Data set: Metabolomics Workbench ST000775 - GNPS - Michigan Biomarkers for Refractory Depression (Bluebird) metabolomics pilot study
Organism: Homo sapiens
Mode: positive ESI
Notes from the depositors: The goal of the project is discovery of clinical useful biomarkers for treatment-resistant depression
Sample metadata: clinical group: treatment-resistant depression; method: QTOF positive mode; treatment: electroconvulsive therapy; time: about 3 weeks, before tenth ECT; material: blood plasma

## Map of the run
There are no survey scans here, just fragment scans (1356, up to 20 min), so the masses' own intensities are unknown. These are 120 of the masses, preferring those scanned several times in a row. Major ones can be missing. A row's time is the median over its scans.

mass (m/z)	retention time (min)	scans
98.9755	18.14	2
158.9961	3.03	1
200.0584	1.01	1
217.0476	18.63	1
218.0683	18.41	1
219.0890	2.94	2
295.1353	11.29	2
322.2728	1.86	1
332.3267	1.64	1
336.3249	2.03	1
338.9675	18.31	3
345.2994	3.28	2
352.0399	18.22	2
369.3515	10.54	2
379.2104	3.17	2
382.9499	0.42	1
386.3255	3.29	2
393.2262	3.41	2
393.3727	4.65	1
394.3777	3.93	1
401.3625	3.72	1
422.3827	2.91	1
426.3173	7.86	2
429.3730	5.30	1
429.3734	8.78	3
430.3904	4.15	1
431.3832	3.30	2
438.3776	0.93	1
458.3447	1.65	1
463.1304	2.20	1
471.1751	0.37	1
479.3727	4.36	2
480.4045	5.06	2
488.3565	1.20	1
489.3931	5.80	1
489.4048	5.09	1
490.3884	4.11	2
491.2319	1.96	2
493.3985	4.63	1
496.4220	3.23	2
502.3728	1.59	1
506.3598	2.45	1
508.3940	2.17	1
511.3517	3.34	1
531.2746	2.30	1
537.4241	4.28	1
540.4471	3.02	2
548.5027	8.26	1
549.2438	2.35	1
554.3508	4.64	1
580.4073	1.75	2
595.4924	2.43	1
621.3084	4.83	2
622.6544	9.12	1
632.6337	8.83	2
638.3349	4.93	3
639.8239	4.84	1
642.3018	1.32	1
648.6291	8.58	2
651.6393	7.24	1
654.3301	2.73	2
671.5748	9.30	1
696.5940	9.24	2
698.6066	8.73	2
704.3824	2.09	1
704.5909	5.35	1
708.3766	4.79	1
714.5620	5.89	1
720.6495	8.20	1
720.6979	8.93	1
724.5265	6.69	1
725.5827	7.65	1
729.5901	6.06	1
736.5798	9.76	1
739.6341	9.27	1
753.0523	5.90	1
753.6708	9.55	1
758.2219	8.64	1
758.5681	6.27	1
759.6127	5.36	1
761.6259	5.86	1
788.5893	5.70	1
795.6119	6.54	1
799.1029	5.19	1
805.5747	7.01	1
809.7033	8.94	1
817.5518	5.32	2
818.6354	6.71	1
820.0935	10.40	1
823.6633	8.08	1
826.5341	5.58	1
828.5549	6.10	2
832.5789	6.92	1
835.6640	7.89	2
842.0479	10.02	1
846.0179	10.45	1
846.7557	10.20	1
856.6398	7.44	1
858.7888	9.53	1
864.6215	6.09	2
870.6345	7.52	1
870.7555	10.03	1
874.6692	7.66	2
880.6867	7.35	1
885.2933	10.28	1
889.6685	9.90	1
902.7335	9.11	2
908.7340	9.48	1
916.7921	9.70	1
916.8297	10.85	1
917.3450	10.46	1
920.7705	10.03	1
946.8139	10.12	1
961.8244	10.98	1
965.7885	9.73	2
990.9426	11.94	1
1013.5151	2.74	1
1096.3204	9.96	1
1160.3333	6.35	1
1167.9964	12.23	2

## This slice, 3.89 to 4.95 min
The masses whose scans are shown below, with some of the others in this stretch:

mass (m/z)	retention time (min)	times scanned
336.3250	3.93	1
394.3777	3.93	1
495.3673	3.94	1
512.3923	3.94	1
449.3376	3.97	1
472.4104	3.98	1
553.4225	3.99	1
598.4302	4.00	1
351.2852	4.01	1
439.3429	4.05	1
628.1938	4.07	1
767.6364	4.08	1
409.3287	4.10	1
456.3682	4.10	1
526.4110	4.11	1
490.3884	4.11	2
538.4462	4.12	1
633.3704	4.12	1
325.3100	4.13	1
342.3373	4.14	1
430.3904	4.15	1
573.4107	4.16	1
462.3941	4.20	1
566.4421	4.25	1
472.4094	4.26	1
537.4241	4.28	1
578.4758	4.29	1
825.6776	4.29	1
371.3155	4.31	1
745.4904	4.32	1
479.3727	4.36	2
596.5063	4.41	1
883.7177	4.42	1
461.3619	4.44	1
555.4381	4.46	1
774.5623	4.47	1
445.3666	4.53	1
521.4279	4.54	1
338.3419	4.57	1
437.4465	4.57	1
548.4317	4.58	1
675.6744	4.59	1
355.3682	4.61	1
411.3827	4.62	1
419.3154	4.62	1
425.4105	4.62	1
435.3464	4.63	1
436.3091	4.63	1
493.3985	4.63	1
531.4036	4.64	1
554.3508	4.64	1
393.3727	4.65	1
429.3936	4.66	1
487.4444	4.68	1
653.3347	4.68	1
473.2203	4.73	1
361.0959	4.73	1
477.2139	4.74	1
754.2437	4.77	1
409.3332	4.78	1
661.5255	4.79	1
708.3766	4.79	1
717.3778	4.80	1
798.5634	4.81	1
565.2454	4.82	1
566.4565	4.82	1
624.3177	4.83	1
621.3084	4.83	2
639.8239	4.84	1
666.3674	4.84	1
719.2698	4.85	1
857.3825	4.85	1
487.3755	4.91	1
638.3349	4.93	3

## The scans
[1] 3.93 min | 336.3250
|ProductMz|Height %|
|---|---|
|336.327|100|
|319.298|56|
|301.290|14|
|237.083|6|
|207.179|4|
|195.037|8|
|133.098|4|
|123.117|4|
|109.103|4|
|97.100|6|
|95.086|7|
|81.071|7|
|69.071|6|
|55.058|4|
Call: Ion formula C22H42NO+; adduct and structure open. (p = 0.94).
Fragment ions:
- 81.071 C6H9+
- 95.086 C7H11+
- 109.103 C8H13+
- 123.117 C9H15+
- 301.290 C22H37+ loss of H2O + NH3
- 319.298 C22H39O+ loss of NH3
- 336.327 C22H42NO+ precursor

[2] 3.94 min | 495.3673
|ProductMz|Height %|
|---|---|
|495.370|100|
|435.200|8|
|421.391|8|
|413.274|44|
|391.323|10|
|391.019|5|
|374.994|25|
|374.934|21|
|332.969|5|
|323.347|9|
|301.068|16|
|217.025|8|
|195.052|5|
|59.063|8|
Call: Ion formula probably C29H51O6+. This ion alone may not settle the call.

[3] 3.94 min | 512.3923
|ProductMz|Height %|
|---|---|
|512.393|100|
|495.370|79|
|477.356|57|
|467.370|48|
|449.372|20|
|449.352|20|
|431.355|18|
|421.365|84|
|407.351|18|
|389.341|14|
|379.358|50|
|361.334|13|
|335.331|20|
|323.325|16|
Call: Ion formula probably C29H54NO6+. A better scan would help confirm this. (p = 0.89).
Fragment ions:
- 335.331 C23H43O+
- 361.334 C21H45O4+
- 379.358 C25H47O2+
- 389.341 C26H45O2+
- 407.351 C26H47O3+
- 431.355 C28H47O3+
- 449.352 C27H47NO4+•
- 477.356 C29H49O5+ loss of H2O + NH3
- 495.370 C29H51O6+ loss of NH3
- 512.393 C29H54NO6+ precursor

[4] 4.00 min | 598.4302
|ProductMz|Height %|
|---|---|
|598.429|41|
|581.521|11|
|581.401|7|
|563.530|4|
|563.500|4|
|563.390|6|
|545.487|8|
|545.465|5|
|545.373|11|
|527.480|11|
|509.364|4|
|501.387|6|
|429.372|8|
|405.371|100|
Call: C33H60NO8+; most likely C33H56O8 as [M+NH4]+. No structure assigned. (p = 0.90).
Ranked candidates for C33H56O8 [M+NH4]+:
- 21% CCCCCCCCCCCCCCCCCCCCCc1cc(O)cc(OC2OC(C(=O)O)C(O)C(O)C2O)c1 (in silico)
- 79% none of these
Fragment ions:
- 405.371 C27H49O2+
- 429.372 C29H49O2+
- 509.364 C33H49O4+
- 598.429 C33H60NO8+ precursor

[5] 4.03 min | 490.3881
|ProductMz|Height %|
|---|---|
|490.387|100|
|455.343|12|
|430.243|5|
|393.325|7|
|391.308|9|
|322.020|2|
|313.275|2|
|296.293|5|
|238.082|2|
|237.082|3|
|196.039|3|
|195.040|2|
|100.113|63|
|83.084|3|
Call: Ion formula probably C30H52NO4+. (p = 0.51). Likely class: Steroids and steroid derivatives.
Fragment ions:
- 100.113 C6H14N+
- 391.308 C24H41NO3+•
- 393.325 C24H43NO3+•
- 490.387 C30H52NO4+ precursor

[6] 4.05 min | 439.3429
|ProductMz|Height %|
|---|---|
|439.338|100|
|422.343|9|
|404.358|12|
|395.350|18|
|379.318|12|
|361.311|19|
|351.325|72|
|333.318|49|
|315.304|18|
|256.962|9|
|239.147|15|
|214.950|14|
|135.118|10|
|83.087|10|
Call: By mass alone: 135.118 C10H15+, 83.087 C6H11+. Ranked ion formulas (unconfirmed): C26H47O5+ 0.37.

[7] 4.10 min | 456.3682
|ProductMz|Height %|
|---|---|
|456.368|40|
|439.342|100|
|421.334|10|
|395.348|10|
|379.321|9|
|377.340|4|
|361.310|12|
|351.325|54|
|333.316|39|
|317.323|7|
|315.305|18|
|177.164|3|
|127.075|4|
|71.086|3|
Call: C26H50NO5+; most likely C26H46O5 as [M+NH4]+. No structure assigned. (p = 0.99).
Ranked candidates for C26H46O5 [M+NH4]+:
- 46% CCCCCCCCCCCCCCCCCC=C1CC(CO)(COC(C)=O)OC1=O
- 54% none of these
Fragment ions:
- 127.075 C7H11O2+
- 315.305 C23H39+
- 317.323 C23H41+
- 333.316 C23H41O+
- 351.325 C23H43O2+
- 361.310 C24H41O2+
- 377.340 C25H45O2+ loss of CH5NO3
- 379.321 C24H43O3+ loss of C2H7NO2
- 421.334 C26H45O4+ loss of H2O + NH3
- 439.342 C26H47O5+ loss of NH3
- 456.368 C26H50NO5+ precursor

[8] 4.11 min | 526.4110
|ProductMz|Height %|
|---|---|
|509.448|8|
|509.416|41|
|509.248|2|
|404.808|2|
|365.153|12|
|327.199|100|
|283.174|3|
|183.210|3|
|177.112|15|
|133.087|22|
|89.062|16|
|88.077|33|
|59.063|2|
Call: By mass alone: 133.087 C6H13O3+, 88.077 C4H10NO+. Commonly read as 133.087 (polyethylene glycol unit), though other structures fit.

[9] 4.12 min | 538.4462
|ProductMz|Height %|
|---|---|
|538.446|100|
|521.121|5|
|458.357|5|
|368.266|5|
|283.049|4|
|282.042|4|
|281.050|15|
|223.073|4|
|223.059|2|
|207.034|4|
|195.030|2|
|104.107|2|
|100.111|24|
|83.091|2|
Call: By mass alone: 104.107 C5H14NO+, 100.111 C6H14N+.

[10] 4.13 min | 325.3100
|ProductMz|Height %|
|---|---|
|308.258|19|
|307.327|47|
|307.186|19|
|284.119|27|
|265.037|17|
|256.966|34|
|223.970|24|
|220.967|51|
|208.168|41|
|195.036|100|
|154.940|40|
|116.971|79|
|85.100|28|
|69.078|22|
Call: Ion formula probably C21H41O2+. A better scan would help confirm this.

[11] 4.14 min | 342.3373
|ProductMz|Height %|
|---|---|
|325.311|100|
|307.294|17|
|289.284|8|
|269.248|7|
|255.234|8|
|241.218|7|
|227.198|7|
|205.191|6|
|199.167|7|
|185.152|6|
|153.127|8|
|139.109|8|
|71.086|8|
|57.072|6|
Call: Ion formula probably C21H44NO2+. (p = 0.85).
Fragment ions:
- 71.086 C5H11+
- 153.127 C10H17O+
- 241.218 C15H29O2+
- 255.234 C16H31O2+ loss of C5H13N
- 269.248 C17H33O2+ loss of C4H11N
- 325.311 C21H41O2+ loss of NH3

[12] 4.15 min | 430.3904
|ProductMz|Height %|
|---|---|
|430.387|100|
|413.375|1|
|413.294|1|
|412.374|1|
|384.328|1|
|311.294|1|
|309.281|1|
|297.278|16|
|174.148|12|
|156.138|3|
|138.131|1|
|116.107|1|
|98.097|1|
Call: C25H52NO4+; most likely C25H51NO4 as [M+H]+. No structure assigned. (p = 0.97).
Ranked candidates for C25H51NO4 [M+H]+:
- 17% CCCCCCCCCCCCCCCC(=O)OC(C)CN(CC(C)O)CC(C)O (in silico)
- 83% none of these
Fragment ions:
- 98.097 C6H12N+
- 156.138 C9H18NO+
- 174.148 C9H20NO2+
- 297.278 C19H37O2+
- 430.387 C25H52NO4+ precursor

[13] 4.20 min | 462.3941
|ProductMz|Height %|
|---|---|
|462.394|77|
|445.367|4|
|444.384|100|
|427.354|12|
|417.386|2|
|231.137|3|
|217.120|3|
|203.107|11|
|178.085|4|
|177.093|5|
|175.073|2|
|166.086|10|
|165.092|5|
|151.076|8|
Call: Ion formula probably C29H52NO3+. (p = 0.67).
Fragment ions:
- 151.076 C9H11O2+
- 165.092 C10H13O2+
- 166.086 C9H12NO2+
- 177.093 C11H13O2+
- 203.107 C13H15O2+
- 444.384 C29H50NO2+ loss of H2O
- 445.367 C29H49O3+ loss of NH3
- 462.394 C29H52NO3+ precursor

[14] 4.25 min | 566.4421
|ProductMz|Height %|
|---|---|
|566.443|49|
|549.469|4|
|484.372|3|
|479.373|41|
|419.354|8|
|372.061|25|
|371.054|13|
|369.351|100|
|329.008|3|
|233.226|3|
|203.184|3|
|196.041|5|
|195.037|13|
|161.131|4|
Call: Ion formula probably C33H60NO6+. (p = 0.63).
Ranked candidates for C33H56O6 [M+NH4]+:
- 39% cholesteryl galactoside, CC(C)CCCC(C)C1CCC2C3CC=C4CC(OC5OC(CO)C(O)C(O)C5O)CCC4(C)C3CCC12C
- 5% CC(C)CCCC(C)C1CCC2C3CC=C4CC(OC5C(O)OC(CO)C(O)C5O)CCC4(C)C3CCC12C
- 3% CCC(C)CCC(C)C1CCC2C3CC=C4CC(OC5OC(CO)C(O)C(O)C5O)CCC4(C)C3CCC12C
- 53% none of these
Fragment ions:
- 369.351 C27H45+
- 419.354 C27H47O3+
- 479.373 C29H51O5+ loss of C4H9NO
- 566.443 C33H60NO6+ precursor

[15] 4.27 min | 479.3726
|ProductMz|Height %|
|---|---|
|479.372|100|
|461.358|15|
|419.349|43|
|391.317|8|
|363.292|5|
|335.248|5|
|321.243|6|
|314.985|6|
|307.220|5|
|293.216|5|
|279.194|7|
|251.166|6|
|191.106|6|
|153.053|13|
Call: Ion formula C29H51O5+; adduct and structure open. A better scan would help confirm this.

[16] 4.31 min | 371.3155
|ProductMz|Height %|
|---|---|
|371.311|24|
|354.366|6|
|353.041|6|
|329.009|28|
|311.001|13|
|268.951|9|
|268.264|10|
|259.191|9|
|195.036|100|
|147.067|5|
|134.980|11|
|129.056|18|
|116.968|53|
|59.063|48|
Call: Ion formula probably C22H43O4+. This spectrum alone may not be enough to confirm it. Much of the strong signal is not assigned to this ion.

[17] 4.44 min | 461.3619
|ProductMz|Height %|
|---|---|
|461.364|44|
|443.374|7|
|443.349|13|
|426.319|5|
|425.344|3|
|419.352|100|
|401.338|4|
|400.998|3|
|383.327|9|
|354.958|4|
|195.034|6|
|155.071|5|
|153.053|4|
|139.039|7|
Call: Ion formula C29H49O4+; adduct and structure open. A better scan would help confirm this. (p = 0.92).
Fragment ions:
- 139.039 C7H7O3+
- 155.071 C8H11O3+
- 419.352 C27H47O3+ loss of C2H2O
- 461.364 C29H49O4+ precursor

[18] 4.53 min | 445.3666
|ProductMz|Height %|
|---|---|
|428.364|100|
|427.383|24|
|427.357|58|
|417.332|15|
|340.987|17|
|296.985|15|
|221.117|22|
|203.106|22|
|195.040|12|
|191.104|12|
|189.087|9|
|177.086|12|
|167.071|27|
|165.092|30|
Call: Ion formula probably C29H49O3+. (p = 0.89).
Fragment ions:
- 165.092 C10H13O2+
- 167.071 C9H11O3+
- 203.106 C13H15O2+
- 221.117 C13H17O3+
- 427.357 C29H47O2+ loss of H2O
- 428.364 C29H48O2+•

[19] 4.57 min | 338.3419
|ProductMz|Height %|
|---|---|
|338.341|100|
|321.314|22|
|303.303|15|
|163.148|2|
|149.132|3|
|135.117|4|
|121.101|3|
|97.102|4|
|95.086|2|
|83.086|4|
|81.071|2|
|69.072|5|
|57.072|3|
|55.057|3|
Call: Ion formula C22H44NO+; adduct and structure open. (p = 1.00). Likely class: Fatty Acyls.
Fragment ions:
- 81.071 C6H9+
- 83.086 C6H11+
- 95.086 C7H11+
- 97.102 C7H13+
- 121.101 C9H13+
- 135.117 C10H15+
- 149.132 C11H17+
- 163.148 C12H19+
- 321.314 C22H41O+ loss of NH3
- 338.341 C22H44NO+ precursor

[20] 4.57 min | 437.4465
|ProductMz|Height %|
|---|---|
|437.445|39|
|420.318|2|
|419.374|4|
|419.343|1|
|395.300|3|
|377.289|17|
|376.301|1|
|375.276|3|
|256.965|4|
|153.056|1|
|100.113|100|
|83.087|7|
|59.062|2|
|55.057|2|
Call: C28H57N2O+; most likely C28H56N2O as [M+H]+. No structure assigned. (p = 0.95).
Fragment ions:
- 100.113 C6H14N+
- 437.445 C28H57N2O+ precursor

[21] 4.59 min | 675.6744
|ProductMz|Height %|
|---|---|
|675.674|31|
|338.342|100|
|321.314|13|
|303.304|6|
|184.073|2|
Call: Ion formula C44H87N2O2+; adduct and structure open. (p = 0.98).
Fragment ions:
- 303.304 C22H39+
- 321.314 C22H41O+
- 338.342 C22H44NO+
- 675.674 C44H87N2O2+ precursor

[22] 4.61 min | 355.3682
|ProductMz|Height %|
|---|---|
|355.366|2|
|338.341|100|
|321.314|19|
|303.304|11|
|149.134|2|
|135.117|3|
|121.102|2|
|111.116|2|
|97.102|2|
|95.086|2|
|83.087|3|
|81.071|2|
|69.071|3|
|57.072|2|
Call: Ion formula probably C22H47N2O+. (p = 0.81).
Fragment ions:
- 338.341 C22H44NO+ loss of NH3
- 355.366 C22H47N2O+ precursor

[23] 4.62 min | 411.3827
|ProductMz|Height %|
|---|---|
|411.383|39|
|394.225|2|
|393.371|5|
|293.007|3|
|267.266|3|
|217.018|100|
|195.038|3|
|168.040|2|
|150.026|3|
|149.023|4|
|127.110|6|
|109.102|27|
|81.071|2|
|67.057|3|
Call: Ion formula probably C26H51O3+. Much of the strong signal is not assigned to this ion.

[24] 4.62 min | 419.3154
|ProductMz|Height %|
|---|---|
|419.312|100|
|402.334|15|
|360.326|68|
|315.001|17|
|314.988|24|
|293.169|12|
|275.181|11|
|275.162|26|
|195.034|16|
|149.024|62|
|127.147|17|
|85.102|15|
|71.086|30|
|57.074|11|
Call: By mass alone: 85.102 C6H13+, 71.086 C5H11+.

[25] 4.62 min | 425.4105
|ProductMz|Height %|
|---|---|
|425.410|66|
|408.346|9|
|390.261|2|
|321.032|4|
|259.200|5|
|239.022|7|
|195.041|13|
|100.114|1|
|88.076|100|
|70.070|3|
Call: By mass alone: 88.076 C4H10NO+. Ranked ion formulas (unconfirmed): C26H53N2O2+ 0.31.

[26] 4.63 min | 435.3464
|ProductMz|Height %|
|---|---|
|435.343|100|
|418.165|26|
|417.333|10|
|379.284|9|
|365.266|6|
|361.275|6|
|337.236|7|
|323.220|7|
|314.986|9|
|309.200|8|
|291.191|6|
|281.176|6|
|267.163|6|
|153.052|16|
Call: Neutral losses: C4H8 to 379.284.

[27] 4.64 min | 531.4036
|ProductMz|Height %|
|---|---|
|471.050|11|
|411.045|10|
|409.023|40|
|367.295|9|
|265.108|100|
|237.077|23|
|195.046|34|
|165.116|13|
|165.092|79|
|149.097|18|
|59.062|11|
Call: [M+H]+ of C33H54O5: vitamin e succinate, Cc1c(C)c2c(c(C)c1OC(=O)CCC(=O)O)CCC(C)(CCCC(C)CCCC(C)CCCC(C)C)O2, or an isomer much like it. (p = 0.91). Likely class: Prenol lipids.
Ranked candidates for C33H54O5 [M+H]+:
- 48% vitamin e succinate, Cc1c(C)c2c(c(C)c1OC(=O)CCC(=O)O)CCC(C)(CCCC(C)CCCC(C)CCCC(C)C)O2
- 19% Cc1c(C)c(OC(=O)CCC(=O)O)c(C)c2c1CCC(C)(CCCC(C)CCCC(C)CCCC(C)C)O2
- 12% COC(=O)CC(=O)Oc1c(C)c(C)c2c(c1C)CCC(C)(CCCC(C)CCCC(C)CCCC(C)C)O2
- 11% CC(=O)OCC(=O)Oc1c(C)c(C)c2c(c1C)CCC(C)(CCCC(C)CCCC(C)CCCC(C)C)O2
- 6% C=CC(O)OC(=O)Oc1c(C)c(C)c2c(c1C)CCC(C)(CCCC(C)CCCC(C)CCCC(C)C)O2
- 4% none of these
Fragment ions:
- 149.097 C10H13O+
- 165.092 C10H13O2+
- 237.077 C12H13O5+
- 265.108 C14H17O5+

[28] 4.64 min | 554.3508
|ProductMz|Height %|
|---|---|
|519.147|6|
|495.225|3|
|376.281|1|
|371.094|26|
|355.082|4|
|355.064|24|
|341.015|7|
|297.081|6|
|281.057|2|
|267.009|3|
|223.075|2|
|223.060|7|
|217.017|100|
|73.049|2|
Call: Ranked ion formulas (unconfirmed): C30H52NO6S+ 0.11.

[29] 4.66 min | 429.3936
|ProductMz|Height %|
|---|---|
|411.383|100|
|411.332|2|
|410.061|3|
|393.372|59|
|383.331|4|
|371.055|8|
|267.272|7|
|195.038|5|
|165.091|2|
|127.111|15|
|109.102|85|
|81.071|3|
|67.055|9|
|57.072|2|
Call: C26H53O4+; most likely C26H52O4 as [M+H]+. No structure assigned. (p = 0.99).
Fragment ions:
- 67.055 C5H7+
- 109.102 C8H13+
- 393.372 C26H49O2+ loss of 2 H2O
- 411.383 C26H51O3+ loss of H2O

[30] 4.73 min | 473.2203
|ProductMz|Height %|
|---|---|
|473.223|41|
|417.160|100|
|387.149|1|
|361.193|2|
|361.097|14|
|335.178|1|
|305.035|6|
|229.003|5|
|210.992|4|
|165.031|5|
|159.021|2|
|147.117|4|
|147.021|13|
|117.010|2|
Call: Neutral losses: C4H8 to 417.160. Ranked ion formulas (unconfirmed): C23H39O6P2+ 0.11.

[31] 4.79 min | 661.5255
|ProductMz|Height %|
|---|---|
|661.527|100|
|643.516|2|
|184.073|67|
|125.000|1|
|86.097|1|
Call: C36H74N2O6P+; most likely C36H73N2O6P as [M+H]+. No structure assigned. (p = 0.99).
Fragment ions:
- 184.073 C5H15NO4P+
- 661.527 C36H74N2O6P+ precursor

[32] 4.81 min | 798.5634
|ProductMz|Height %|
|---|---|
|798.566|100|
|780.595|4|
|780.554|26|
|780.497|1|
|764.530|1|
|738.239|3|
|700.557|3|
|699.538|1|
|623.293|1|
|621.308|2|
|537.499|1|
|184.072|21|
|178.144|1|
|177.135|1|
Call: C44H81NO9P+; most likely C44H80NO9P as [M+H]+. No structure assigned. A better scan would help confirm this. (p = 0.73).
Fragment ions:
- 178.144 C8H20NO3+
- 700.557 C43H74NO6+
- 780.554 C44H79NO8P+ loss of H2O
- 798.566 C44H81NO9P+ precursor

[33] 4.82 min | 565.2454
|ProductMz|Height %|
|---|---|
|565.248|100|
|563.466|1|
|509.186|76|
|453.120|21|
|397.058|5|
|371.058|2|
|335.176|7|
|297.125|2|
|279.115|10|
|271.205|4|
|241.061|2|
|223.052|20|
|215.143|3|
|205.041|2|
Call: Ion formula probably C29H43O7P2+. (p = 0.58).
Fragment ions:
- 271.205 C19H27O+
- 279.115 C15H20O3P+
- 397.058 C17H19O7P2+
- 509.186 C25H35O7P2+ loss of C4H8
- 565.248 C29H43O7P2+ precursor

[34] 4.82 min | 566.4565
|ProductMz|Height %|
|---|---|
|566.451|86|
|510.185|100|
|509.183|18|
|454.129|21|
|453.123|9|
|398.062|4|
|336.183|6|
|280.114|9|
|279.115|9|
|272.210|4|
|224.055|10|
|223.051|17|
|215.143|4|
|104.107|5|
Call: Ion formula probably C30H65NO6P+.

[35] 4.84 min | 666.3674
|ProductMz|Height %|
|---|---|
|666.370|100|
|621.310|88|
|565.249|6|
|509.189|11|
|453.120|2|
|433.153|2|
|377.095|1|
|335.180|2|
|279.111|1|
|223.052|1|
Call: Ion C37H45FN9O2+; neutral C37H44FN9O2, RDBE 20; structure open.
Fragment ions:
- 509.189 C27H22FN8O2+
- 565.249 C31H30FN8O2+
- 621.310 C35H38FN8O2+ loss of C2H7N
- 666.370 C37H45FN9O2+ precursor

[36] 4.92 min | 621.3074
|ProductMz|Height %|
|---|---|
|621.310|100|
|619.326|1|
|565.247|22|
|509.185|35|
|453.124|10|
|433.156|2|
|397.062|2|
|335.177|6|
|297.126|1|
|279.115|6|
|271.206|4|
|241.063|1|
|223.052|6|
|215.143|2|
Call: C33H51O7P2+; most likely C33H50O7P2 as [M+H]+. No structure assigned. (p = 0.94).
Fragment ions:
- 215.143 C15H19O+
- 271.206 C19H27O+
- 279.115 C15H20O3P+
- 397.062 C17H19O7P2+
- 433.156 C19H31O7P2+
- 453.124 C21H27O7P2+
- 509.185 C25H35O7P2+
- 565.247 C29H43O7P2+ loss of C4H8
- 621.310 C33H51O7P2+ precursor

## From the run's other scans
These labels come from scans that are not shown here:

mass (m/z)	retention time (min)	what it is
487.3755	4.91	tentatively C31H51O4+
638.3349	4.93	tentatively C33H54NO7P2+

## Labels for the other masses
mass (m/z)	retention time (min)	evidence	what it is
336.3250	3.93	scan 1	C22H42NO+
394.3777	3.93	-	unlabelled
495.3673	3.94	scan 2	tentatively C29H51O6+
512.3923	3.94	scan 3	tentatively C29H54NO6+
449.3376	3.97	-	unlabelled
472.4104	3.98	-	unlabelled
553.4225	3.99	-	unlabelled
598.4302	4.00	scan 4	probably C33H56O8 [M+NH4]+
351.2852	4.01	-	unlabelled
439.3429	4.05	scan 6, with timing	probably [M+H]+ of the molecule that gives 456.3682 (C26H46O5)
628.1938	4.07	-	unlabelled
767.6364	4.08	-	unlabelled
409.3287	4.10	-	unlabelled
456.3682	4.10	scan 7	probably C26H46O5 [M+NH4]+
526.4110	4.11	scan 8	unlabelled
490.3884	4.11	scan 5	tentatively C30H52NO4+
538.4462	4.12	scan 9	unlabelled
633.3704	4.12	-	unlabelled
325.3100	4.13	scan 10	tentatively C21H41O2+
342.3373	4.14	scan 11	tentatively C21H44NO2+
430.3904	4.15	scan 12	probably C25H51NO4 [M+H]+
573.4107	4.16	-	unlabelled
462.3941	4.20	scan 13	tentatively C29H52NO3+
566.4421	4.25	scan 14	tentatively C33H60NO6+
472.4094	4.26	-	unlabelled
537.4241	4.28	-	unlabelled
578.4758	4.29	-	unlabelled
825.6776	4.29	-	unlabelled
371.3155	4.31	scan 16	tentatively C22H43O4+ (the spectrum may be mixed)
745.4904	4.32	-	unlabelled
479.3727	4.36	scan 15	probably C29H51O5+
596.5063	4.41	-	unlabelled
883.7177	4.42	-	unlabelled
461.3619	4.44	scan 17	probably C29H49O4+
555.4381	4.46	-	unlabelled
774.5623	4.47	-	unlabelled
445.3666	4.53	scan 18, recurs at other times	tentatively C29H49O3+ (perhaps background, or a peak's tail)
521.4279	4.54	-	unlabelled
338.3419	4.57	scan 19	C22H44NO+
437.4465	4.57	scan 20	probably C28H56N2O [M+H]+
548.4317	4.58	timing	probably [M+NH4]+ of the molecule that gives 531.4036 (vitamin e succinate or an isomer)
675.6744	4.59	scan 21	C44H87N2O2+
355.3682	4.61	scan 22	tentatively C22H47N2O+
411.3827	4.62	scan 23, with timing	probably [M+H-H2O]+ of the molecule that gives 429.3936 (C26H52O4)
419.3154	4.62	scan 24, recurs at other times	unlabelled (perhaps background, or a peak's tail)
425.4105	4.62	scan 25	unlabelled
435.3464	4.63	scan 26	unlabelled
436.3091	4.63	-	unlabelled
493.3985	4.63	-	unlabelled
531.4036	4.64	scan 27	vitamin e succinate or an isomer, C33H54O5 [M+H]+
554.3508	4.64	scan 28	unlabelled
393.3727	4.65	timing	probably [M+H-2H2O]+ of the molecule that gives 429.3936 (C26H52O4)
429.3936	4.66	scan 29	probably C26H52O4 [M+H]+
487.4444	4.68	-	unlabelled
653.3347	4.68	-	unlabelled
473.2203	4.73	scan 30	unlabelled
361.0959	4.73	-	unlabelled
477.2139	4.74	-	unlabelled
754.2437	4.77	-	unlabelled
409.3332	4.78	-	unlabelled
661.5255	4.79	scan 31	probably C36H73N2O6P [M+H]+
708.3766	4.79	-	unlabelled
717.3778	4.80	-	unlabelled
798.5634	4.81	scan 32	probably C44H80NO9P [M+H]+
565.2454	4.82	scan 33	tentatively C29H43O7P2+
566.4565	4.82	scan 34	tentatively C30H65NO6P+
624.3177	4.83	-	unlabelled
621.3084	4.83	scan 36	probably C33H50O7P2 [M+H]+
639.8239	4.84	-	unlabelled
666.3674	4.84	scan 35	C37H45FN9O2+
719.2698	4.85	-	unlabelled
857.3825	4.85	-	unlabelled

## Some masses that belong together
- At 4.10 min, 2 masses probably come from one molecule, C26H46O5: 456.3682 [M+NH4]+ and 439.3429 [M+H]+.
- At 4.64 min, 2 masses probably come from one molecule, vitamin e succinate or an isomer (C33H54O5): 531.4036 [M+H]+ and 548.4317 [M+NH4]+.
- At 4.66 min, 3 masses probably come from one molecule, C26H52O4: 429.3936 [M+H]+, 411.3827 [M+H-H2O]+ and 393.3727 [M+H-2H2O]+.